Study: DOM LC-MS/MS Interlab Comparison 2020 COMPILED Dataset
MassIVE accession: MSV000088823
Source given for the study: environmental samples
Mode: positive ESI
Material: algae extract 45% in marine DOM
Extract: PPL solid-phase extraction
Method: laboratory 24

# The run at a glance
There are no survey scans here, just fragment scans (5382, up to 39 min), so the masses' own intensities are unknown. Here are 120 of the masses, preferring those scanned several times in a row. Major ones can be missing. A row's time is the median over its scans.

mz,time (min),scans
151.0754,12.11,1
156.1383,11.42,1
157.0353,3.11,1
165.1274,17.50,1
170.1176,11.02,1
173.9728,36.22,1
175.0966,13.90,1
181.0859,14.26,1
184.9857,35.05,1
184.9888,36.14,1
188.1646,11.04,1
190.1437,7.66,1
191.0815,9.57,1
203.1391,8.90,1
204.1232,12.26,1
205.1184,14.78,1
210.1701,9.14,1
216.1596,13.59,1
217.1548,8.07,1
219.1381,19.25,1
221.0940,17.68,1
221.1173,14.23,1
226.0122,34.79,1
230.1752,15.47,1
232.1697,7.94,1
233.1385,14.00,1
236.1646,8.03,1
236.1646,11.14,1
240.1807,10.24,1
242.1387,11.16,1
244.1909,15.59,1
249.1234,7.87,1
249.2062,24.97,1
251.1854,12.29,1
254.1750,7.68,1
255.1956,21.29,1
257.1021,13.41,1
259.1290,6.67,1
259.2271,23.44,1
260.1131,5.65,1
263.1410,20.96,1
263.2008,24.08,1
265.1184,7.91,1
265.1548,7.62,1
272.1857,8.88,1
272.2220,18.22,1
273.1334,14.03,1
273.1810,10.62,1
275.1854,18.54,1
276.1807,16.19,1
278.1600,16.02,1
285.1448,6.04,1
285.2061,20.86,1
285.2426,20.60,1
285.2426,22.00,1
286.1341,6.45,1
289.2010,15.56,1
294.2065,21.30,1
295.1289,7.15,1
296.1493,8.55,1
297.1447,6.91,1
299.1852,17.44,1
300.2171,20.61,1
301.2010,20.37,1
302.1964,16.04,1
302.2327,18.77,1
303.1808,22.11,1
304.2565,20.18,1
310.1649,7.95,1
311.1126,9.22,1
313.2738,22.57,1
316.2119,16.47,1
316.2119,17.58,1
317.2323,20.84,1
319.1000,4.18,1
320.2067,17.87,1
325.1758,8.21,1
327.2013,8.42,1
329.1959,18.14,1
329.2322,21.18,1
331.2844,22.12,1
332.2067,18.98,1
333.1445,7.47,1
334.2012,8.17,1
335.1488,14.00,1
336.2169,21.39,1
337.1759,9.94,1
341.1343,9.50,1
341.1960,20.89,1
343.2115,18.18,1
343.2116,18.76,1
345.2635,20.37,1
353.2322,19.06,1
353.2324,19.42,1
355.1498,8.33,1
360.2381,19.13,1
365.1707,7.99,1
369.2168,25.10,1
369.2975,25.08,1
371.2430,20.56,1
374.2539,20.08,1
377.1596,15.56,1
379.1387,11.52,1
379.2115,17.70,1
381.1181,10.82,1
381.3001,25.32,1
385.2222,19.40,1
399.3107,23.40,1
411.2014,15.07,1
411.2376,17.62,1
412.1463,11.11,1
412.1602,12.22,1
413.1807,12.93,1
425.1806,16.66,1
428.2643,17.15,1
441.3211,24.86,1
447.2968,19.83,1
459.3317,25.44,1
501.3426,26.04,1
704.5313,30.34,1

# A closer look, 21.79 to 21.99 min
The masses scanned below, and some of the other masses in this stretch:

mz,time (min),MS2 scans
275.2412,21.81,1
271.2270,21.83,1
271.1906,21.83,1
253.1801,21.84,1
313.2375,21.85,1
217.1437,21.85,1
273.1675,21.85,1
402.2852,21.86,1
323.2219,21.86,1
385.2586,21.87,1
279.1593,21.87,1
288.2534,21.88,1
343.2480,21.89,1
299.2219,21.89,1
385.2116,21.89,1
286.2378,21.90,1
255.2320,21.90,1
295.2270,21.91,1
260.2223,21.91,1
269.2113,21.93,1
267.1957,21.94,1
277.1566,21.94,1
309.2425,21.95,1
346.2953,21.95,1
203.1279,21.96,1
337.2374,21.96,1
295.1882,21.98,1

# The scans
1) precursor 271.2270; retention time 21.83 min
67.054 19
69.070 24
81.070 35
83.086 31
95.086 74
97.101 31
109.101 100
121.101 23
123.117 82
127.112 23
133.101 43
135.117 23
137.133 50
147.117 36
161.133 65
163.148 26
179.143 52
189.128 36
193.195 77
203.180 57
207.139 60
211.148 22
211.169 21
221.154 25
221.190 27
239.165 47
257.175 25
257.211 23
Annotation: Ion C16H31O3+, likely [M+H]+ of C16H30O3; structure open.
Peak formulas, by exact mass:
67.054 = C5H7+
69.070 = C5H9+
81.070 = C6H9+
83.086 = C6H11+
95.086 = C7H11+
97.101 = C7H13+
109.101 = C8H13+
121.101 = C9H13+
123.117 = C9H15+
127.112 = C8H15O+
133.101 = C10H13+
135.117 = C10H15+
137.133 = C10H17+
147.117 = C11H15+
193.195 = C14H25+
203.180 = C15H23+
211.169 = C13H23O2+
221.190 = C15H25O+
257.211 = C15H29O3+

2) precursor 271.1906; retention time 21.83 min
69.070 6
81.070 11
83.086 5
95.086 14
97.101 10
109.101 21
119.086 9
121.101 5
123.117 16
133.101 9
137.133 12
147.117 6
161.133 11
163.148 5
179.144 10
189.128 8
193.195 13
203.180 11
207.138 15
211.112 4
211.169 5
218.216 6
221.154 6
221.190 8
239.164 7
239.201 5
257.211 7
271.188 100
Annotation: Neutral losses: CH4O to 239.164, C2H4O2 to 211.169. Formula candidates: C15H27O4+ 0.87. Top candidate: [M+H]+ of C15H26O4. Assuming C15H27O4+: assigned ions: 239.164 C14H23O3+, 221.154 C14H21O2+, 211.169 C13H23O2+, 207.138 C13H19O2+, 193.195 C14H25+, 189.128 C13H17O+, 179.144 C12H19O+, 163.148 C12H19+, 161.133 C12H17+, 147.117 C11H15+, 137.133 C10H17+, 133.101 C10H13+, 123.117 C9H15+, 121.101 C9H13+, 119.086 C9H11+, 109.101 C8H13+, 97.101 C7H13+, 95.086 C7H11+, 83.086 C6H11+, 81.070 C6H9+, 69.070 C5H9+.

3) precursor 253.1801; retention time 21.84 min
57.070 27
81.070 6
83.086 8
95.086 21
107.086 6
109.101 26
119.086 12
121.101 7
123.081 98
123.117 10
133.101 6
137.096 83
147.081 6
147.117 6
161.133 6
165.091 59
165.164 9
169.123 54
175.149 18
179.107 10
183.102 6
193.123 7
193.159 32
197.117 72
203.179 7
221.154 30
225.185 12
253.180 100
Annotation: Ion formula C15H25O3+; adduct and structure open.
Peak formulas, by exact mass:
57.070 = C4H9+
81.070 = C6H9+
83.086 = C6H11+
95.086 = C7H11+
107.086 = C8H11+
109.101 = C8H13+
119.086 = C9H11+
121.101 = C9H13+
123.081 = C8H11O+
123.117 = C9H15+
133.101 = C10H13+
137.096 = C9H13O+
147.117 = C11H15+
161.133 = C12H17+
165.091 = C10H13O2+
165.164 = C12H21+
169.123 = C10H17O2+
175.149 = C13H19+
179.107 = C11H15O2+
183.102 = C10H15O3+
193.123 = C12H17O2+
193.159 = C13H21O+
197.117 = C11H17O3+
221.154 = C14H21O2+
225.185 = C14H25O2+
253.180 = C15H25O3+ precursor

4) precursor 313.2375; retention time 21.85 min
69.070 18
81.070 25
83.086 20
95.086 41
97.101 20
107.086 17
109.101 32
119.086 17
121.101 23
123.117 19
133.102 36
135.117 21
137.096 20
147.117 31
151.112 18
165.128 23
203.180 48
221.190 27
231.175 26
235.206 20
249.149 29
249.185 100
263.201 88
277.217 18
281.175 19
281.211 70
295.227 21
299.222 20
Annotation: Ion formula C18H33O4+; adduct and structure open.
Peak formulas, by exact mass:
69.070 = C5H9+
81.070 = C6H9+
83.086 = C6H11+
95.086 = C7H11+
97.101 = C7H13+
107.086 = C8H11+
109.101 = C8H13+
119.086 = C9H11+
121.101 = C9H13+
123.117 = C9H15+
133.102 = C10H13+
135.117 = C10H15+
137.096 = C9H13O+
147.117 = C11H15+
151.112 = C10H15O+
165.128 = C11H17O+
203.180 = C15H23+
221.190 = C15H25O+
231.175 = C16H23O+
235.206 = C16H27O+
249.185 = C16H25O2+
263.201 = C17H27O2+
277.217 = C18H29O2+
281.211 = C17H29O3+
295.227 = C18H31O3+
299.222 = C17H31O4+

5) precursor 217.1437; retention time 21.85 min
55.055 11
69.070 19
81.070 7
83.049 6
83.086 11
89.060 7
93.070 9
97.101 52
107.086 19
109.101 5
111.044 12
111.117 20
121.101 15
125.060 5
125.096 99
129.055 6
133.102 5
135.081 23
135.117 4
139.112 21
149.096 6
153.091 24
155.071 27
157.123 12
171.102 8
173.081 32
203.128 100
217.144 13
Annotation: Ion C11H21O4+, likely [M+H]+ of C11H20O4; structure open.
Peak formulas, by exact mass:
55.055 = C4H7+
69.070 = C5H9+
81.070 = C6H9+
83.049 = C5H7O+
83.086 = C6H11+
89.060 = C4H9O2+
93.070 = C7H9+
97.101 = C7H13+
107.086 = C8H11+
109.101 = C8H13+
111.044 = C6H7O2+
111.117 = C8H15+
121.101 = C9H13+
125.096 = C8H13O+
129.055 = C6H9O3+
133.102 = C10H13+
135.081 = C9H11O+
135.117 = C10H15+
139.112 = C9H15O+
149.096 = C10H13O+
153.091 = C9H13O2+
155.071 = C8H11O3+
157.123 = C9H17O2+
171.102 = C9H15O3+
173.081 = C8H13O4+
203.128 = C10H19O4+
217.144 = C11H21O4+ precursor

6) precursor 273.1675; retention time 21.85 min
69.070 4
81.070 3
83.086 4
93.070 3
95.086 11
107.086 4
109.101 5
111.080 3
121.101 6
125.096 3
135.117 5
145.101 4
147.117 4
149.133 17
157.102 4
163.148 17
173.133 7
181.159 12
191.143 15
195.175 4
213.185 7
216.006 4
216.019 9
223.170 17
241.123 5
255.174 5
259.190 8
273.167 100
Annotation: By mass alone: 173.133 C13H17+, 163.148 C12H19+, 157.102 C12H13+, 149.133 C11H17+, 147.117 C11H15+, 145.101 C11H13+, 135.117 C10H15+, 121.101 C9H13+, 109.101 C8H13+, 107.086 C8H11+, 95.086 C7H11+, 93.070 C7H9+, 83.086 C6H11+, 81.070 C6H9+, 69.070 C5H9+.

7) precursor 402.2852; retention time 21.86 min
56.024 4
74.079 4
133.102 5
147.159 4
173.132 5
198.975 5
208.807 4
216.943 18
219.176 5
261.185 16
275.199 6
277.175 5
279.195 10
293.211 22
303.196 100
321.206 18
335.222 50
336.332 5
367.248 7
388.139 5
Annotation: Best ion formula, uncertain: C21H40NO6+. The call may need more than this one scan.
Peak formulas, by exact mass:
133.102 = C10H13+
173.132 = C13H17+
293.211 = C18H29O3+
303.196 = C19H27O3+
321.206 = C19H29O4+
335.222 = C20H31O4+
367.248 = C21H35O5+

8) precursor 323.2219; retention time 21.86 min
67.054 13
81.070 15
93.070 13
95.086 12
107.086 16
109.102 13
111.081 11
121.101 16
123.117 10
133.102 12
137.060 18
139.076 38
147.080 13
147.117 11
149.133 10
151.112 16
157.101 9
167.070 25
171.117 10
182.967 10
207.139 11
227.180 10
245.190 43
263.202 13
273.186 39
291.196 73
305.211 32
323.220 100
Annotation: Ion formula C19H31O4+; adduct and structure open.
Peak formulas, by exact mass:
67.054 = C5H7+
81.070 = C6H9+
93.070 = C7H9+
95.086 = C7H11+
107.086 = C8H11+
109.102 = C8H13+
111.081 = C7H11O+
121.101 = C9H13+
123.117 = C9H15+
133.102 = C10H13+
137.060 = C8H9O2+
139.076 = C8H11O2+
147.080 = C10H11O+
147.117 = C11H15+
149.133 = C11H17+
151.112 = C10H15O+
157.101 = C12H13+
167.070 = C9H11O3+
171.117 = C13H15+
207.139 = C13H19O2+
227.180 = C17H23+
245.190 = C17H25O+
263.202 = C17H27O2+
273.186 = C18H25O2+
291.196 = C18H27O3+
305.211 = C19H29O3+
323.220 = C19H31O4+ precursor

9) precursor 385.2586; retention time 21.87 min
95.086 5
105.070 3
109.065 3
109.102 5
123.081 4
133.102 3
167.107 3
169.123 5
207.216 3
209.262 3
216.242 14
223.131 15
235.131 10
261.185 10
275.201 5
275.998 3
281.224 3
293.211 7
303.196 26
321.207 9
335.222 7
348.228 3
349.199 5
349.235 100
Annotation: Best ion formula, uncertain: C21H37O6+.

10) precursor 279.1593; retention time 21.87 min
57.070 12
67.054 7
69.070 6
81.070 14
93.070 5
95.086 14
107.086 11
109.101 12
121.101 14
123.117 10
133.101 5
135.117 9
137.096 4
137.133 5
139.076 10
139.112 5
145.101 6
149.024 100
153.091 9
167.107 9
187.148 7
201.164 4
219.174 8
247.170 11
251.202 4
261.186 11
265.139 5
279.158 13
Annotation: Ion C16H23O4+, likely [M+H]+ of C16H22O4; structure open. Likely class: Benzene and substituted derivatives.
Peak formulas, by exact mass:
57.070 = C4H9+
67.054 = C5H7+
69.070 = C5H9+
81.070 = C6H9+
93.070 = C7H9+
95.086 = C7H11+
107.086 = C8H11+
109.101 = C8H13+
121.101 = C9H13+
123.117 = C9H15+
133.101 = C10H13+
135.117 = C10H15+
137.096 = C9H13O+
137.133 = C10H17+
139.076 = C8H11O2+
139.112 = C9H15O+
145.101 = C11H13+
149.024 = C8H5O3+
153.091 = C9H13O2+
167.107 = C10H15O2+
187.148 = C14H19+
201.164 = C15H21+
279.158 = C16H23O4+ precursor
Chance of each structure for C16H22O4 [M+H]+:
23% Dibutyl phthalate, CCCCOC(=O)c1ccccc1C(=O)OCCCC
7% Diisobutyl phthalate, CC(C)COC(=O)c1ccccc1C(=O)OCC(C)C
6% Octyl hydrogen phthalate, CCCCCCCCOC(=O)c1ccccc1C(=O)O
6% MEHP, CCCCC(CC)COC(=O)c1ccccc1C(=O)O
4% Di-tert-butyl phthalate, CC(C)(C)OC(=O)c1ccccc1C(=O)OC(C)(C)C
54% something else

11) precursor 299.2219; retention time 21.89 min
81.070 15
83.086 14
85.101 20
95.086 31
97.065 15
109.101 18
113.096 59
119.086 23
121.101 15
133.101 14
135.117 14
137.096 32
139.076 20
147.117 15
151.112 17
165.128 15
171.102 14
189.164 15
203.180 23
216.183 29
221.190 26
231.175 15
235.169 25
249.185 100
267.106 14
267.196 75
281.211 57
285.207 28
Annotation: Ion formula C17H31O4+; adduct and structure open.
Peak formulas, by exact mass:
81.070 = C6H9+
83.086 = C6H11+
85.101 = C6H13+
95.086 = C7H11+
97.065 = C6H9O+
109.101 = C8H13+
113.096 = C7H13O+
119.086 = C9H11+
121.101 = C9H13+
133.101 = C10H13+
135.117 = C10H15+
137.096 = C9H13O+
139.076 = C8H11O2+
147.117 = C11H15+
151.112 = C10H15O+
165.128 = C11H17O+
171.102 = C9H15O3+
189.164 = C14H21+
203.180 = C15H23+
221.190 = C15H25O+
231.175 = C16H23O+
235.169 = C15H23O2+
249.185 = C16H25O2+
267.196 = C16H27O3+
281.211 = C17H29O3+
285.207 = C16H29O4+

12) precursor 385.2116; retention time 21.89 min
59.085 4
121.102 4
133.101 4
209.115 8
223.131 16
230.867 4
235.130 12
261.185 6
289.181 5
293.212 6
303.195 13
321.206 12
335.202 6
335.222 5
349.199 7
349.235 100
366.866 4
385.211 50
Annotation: Ion C19H35ClNaO4+, likely [M+Na]+ of C19H35ClO4; structure open.
Peak formulas, by exact mass:
59.085 = C4H11+
121.102 = C9H13+
133.101 = C10H13+
209.115 = C10H18NaO3+
223.131 = C11H20NaO3+
235.130 = C12H20NaO3+
349.235 = C19H34NaO4+
385.211 = C19H35ClNaO4+ precursor

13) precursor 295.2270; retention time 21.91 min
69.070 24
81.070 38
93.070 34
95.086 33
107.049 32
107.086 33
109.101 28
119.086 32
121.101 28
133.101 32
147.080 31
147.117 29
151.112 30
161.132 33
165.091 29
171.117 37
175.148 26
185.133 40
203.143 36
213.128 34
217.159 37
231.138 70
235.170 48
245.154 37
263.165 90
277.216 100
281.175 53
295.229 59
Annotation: Ion formula C18H31O3+; adduct and structure open.
Peak formulas, by exact mass:
69.070 = C5H9+
81.070 = C6H9+
93.070 = C7H9+
95.086 = C7H11+
107.049 = C7H7O+
107.086 = C8H11+
109.101 = C8H13+
119.086 = C9H11+
121.101 = C9H13+
133.101 = C10H13+
147.080 = C10H11O+
147.117 = C11H15+
151.112 = C10H15O+
161.132 = C12H17+
165.091 = C10H13O2+
175.148 = C13H19+
217.159 = C15H21O+
235.170 = C15H23O2+
277.216 = C18H29O2+
295.229 = C18H31O3+ precursor

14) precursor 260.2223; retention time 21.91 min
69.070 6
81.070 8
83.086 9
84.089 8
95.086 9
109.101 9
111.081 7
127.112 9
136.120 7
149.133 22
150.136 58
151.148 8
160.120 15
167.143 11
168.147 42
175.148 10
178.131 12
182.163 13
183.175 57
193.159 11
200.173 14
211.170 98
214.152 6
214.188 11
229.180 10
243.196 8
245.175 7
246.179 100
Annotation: Ion C14H30NO3+, likely [M+NH4]+ of C14H26O3; structure open. Much of the strong signal is not assigned to this ion.

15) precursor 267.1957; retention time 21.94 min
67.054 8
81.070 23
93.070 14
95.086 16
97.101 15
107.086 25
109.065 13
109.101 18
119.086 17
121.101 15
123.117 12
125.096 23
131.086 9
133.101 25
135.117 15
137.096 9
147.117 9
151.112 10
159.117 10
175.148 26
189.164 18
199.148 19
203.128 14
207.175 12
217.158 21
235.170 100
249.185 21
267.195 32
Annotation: Ion formula C16H27O3+; adduct and structure open. Possibly formed in the source.
Peak formulas, by exact mass:
67.054 = C5H7+
81.070 = C6H9+
93.070 = C7H9+
95.086 = C7H11+
97.101 = C7H13+
107.086 = C8H11+
109.065 = C7H9O+
109.101 = C8H13+
119.086 = C9H11+
121.101 = C9H13+
123.117 = C9H15+
125.096 = C8H13O+
131.086 = C10H11+
133.101 = C10H13+
135.117 = C10H15+
137.096 = C9H13O+
147.117 = C11H15+
151.112 = C10H15O+
175.148 = C13H19+
189.164 = C14H21+
199.148 = C15H19+
207.175 = C14H23O+
217.158 = C15H21O+
235.170 = C15H23O2+
249.185 = C16H25O2+
267.195 = C16H27O3+ precursor

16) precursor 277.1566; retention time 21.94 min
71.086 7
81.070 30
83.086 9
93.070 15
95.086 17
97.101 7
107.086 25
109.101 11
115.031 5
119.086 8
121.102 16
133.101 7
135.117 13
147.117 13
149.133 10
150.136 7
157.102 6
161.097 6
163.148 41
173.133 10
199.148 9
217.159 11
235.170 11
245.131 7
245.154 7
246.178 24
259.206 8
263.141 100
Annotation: By mass alone: 163.148 C12H19+, 157.102 C12H13+, 149.133 C11H17+, 147.117 C11H15+, 135.117 C10H15+, 133.101 C10H13+, 121.102 C9H13+, 119.086 C9H11+, 109.101 C8H13+, 107.086 C8H11+, 97.101 C7H13+, 95.086 C7H11+, 93.070 C7H9+, 83.086 C6H11+, 81.070 C6H9+, 71.086 C5H11+. Formula candidates: C13H26O4P+ 0.09.

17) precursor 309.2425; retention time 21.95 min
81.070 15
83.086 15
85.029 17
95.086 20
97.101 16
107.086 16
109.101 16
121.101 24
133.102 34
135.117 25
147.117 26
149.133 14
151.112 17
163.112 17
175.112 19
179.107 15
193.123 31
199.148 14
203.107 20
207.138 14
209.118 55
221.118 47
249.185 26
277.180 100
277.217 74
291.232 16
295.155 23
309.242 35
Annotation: Ion formula C19H33O3+; adduct and structure open. Likely class: Fatty Acyls. This scan alone may not settle the call.
Peak formulas, by exact mass:
81.070 = C6H9+
83.086 = C6H11+
85.029 = C4H5O2+
95.086 = C7H11+
97.101 = C7H13+
107.086 = C8H11+
109.101 = C8H13+
121.101 = C9H13+
133.102 = C10H13+
135.117 = C10H15+
147.117 = C11H15+
149.133 = C11H17+
151.112 = C10H15O+
163.112 = C11H15O+
179.107 = C11H15O2+
193.123 = C12H17O2+
207.138 = C13H19O2+
209.118 = C12H17O3+
249.185 = C16H25O2+
277.217 = C18H29O2+
291.232 = C19H31O2+
309.242 = C19H33O3+ precursor

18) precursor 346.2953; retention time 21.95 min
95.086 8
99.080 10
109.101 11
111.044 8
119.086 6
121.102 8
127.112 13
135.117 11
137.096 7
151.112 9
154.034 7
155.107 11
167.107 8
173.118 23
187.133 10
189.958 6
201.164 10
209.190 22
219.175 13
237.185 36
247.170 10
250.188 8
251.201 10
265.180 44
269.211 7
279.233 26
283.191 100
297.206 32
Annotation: Ion formula C19H40NO4+; adduct and structure open. This ion alone may not settle the call. Much of the strong signal is not assigned to this ion.

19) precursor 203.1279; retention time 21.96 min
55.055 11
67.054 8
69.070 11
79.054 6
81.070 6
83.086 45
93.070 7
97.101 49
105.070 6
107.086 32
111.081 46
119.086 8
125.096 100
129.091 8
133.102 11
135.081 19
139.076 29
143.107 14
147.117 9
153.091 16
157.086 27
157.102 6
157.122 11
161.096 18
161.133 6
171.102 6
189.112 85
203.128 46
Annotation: Ion formula C10H19O4+; adduct and structure open.
Peak formulas, by exact mass:
55.055 = C4H7+
67.054 = C5H7+
69.070 = C5H9+
79.054 = C6H7+
81.070 = C6H9+
83.086 = C6H11+
93.070 = C7H9+
97.101 = C7H13+
105.070 = C8H9+
107.086 = C8H11+
111.081 = C7H11O+
119.086 = C9H11+
125.096 = C8H13O+
129.091 = C7H13O2+
135.081 = C9H11O+
139.076 = C8H11O2+
143.107 = C8H15O2+
153.091 = C9H13O2+
157.086 = C8H13O3+
157.122 = C9H17O2+
171.102 = C9H15O3+
189.112 = C9H17O4+
203.128 = C10H19O4+ precursor

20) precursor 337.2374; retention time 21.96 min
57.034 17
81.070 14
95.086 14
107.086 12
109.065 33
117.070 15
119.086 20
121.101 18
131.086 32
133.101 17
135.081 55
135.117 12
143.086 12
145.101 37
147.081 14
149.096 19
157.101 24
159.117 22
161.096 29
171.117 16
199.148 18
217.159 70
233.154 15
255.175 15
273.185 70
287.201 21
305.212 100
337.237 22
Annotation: Ion C20H33O4+, likely [M+H]+ of C20H32O4; structure open.
Peak formulas, by exact mass:
57.034 = C3H5O+
81.070 = C6H9+
95.086 = C7H11+
107.086 = C8H11+
109.065 = C7H9O+
117.070 = C9H9+
119.086 = C9H11+
121.101 = C9H13+
131.086 = C10H11+
133.101 = C10H13+
135.081 = C9H11O+
135.117 = C10H15+
143.086 = C11H11+
145.101 = C11H13+
147.081 = C10H11O+
149.096 = C10H13O+
157.101 = C12H13+
159.117 = C12H15+
161.096 = C11H13O+
171.117 = C13H15+
217.159 = C15H21O+
233.154 = C15H21O2+
255.175 = C18H23O+
273.185 = C18H25O2+
287.201 = C19H27O2+
305.212 = C19H29O3+
337.237 = C20H33O4+ precursor

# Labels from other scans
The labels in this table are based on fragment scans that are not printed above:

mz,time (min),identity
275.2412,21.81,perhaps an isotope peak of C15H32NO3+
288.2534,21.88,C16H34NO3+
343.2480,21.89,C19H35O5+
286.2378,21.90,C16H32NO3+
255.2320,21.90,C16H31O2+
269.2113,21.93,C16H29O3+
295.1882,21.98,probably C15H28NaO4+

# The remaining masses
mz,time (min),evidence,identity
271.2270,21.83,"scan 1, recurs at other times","probably C16H30O3 [M+H]+ (perhaps background, or a peak's tail)"
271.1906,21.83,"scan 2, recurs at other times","unlabelled (perhaps background, or a peak's tail)"
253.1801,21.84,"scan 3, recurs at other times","C15H25O3+ (perhaps background, or a peak's tail)"
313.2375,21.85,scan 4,C18H33O4+
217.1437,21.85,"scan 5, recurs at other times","probably C11H20O4 [M+H]+ (perhaps background, or a peak's tail)"
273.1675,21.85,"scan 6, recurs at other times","unlabelled (perhaps background, or a peak's tail)"
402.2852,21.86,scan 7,tentatively C21H40NO6+
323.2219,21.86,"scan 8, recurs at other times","C19H31O4+ (perhaps background, or a peak's tail)"
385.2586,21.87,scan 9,tentatively C21H37O6+
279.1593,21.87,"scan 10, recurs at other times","probably C16H22O4 [M+H]+ (perhaps background, or a peak's tail)"
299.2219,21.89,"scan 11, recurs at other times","C17H31O4+ (perhaps background, or a peak's tail)"
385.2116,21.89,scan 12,probably C19H35ClO4 [M+Na]+
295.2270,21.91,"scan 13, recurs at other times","C18H31O3+ (perhaps background, or a peak's tail)"
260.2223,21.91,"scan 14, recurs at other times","probably C14H26O3 [M+NH4]+ (the spectrum may be mixed) (perhaps background, or a peak's tail)"
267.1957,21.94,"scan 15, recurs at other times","C16H27O3+ (perhaps background, or a peak's tail)"
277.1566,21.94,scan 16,unlabelled
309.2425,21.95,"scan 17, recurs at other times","probably C19H33O3+ (perhaps background, or a peak's tail)"
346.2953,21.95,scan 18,probably C19H40NO4+ (the spectrum may be mixed)
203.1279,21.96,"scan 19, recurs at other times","C10H19O4+ (perhaps background, or a peak's tail)"
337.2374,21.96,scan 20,probably C20H32O4 [M+H]+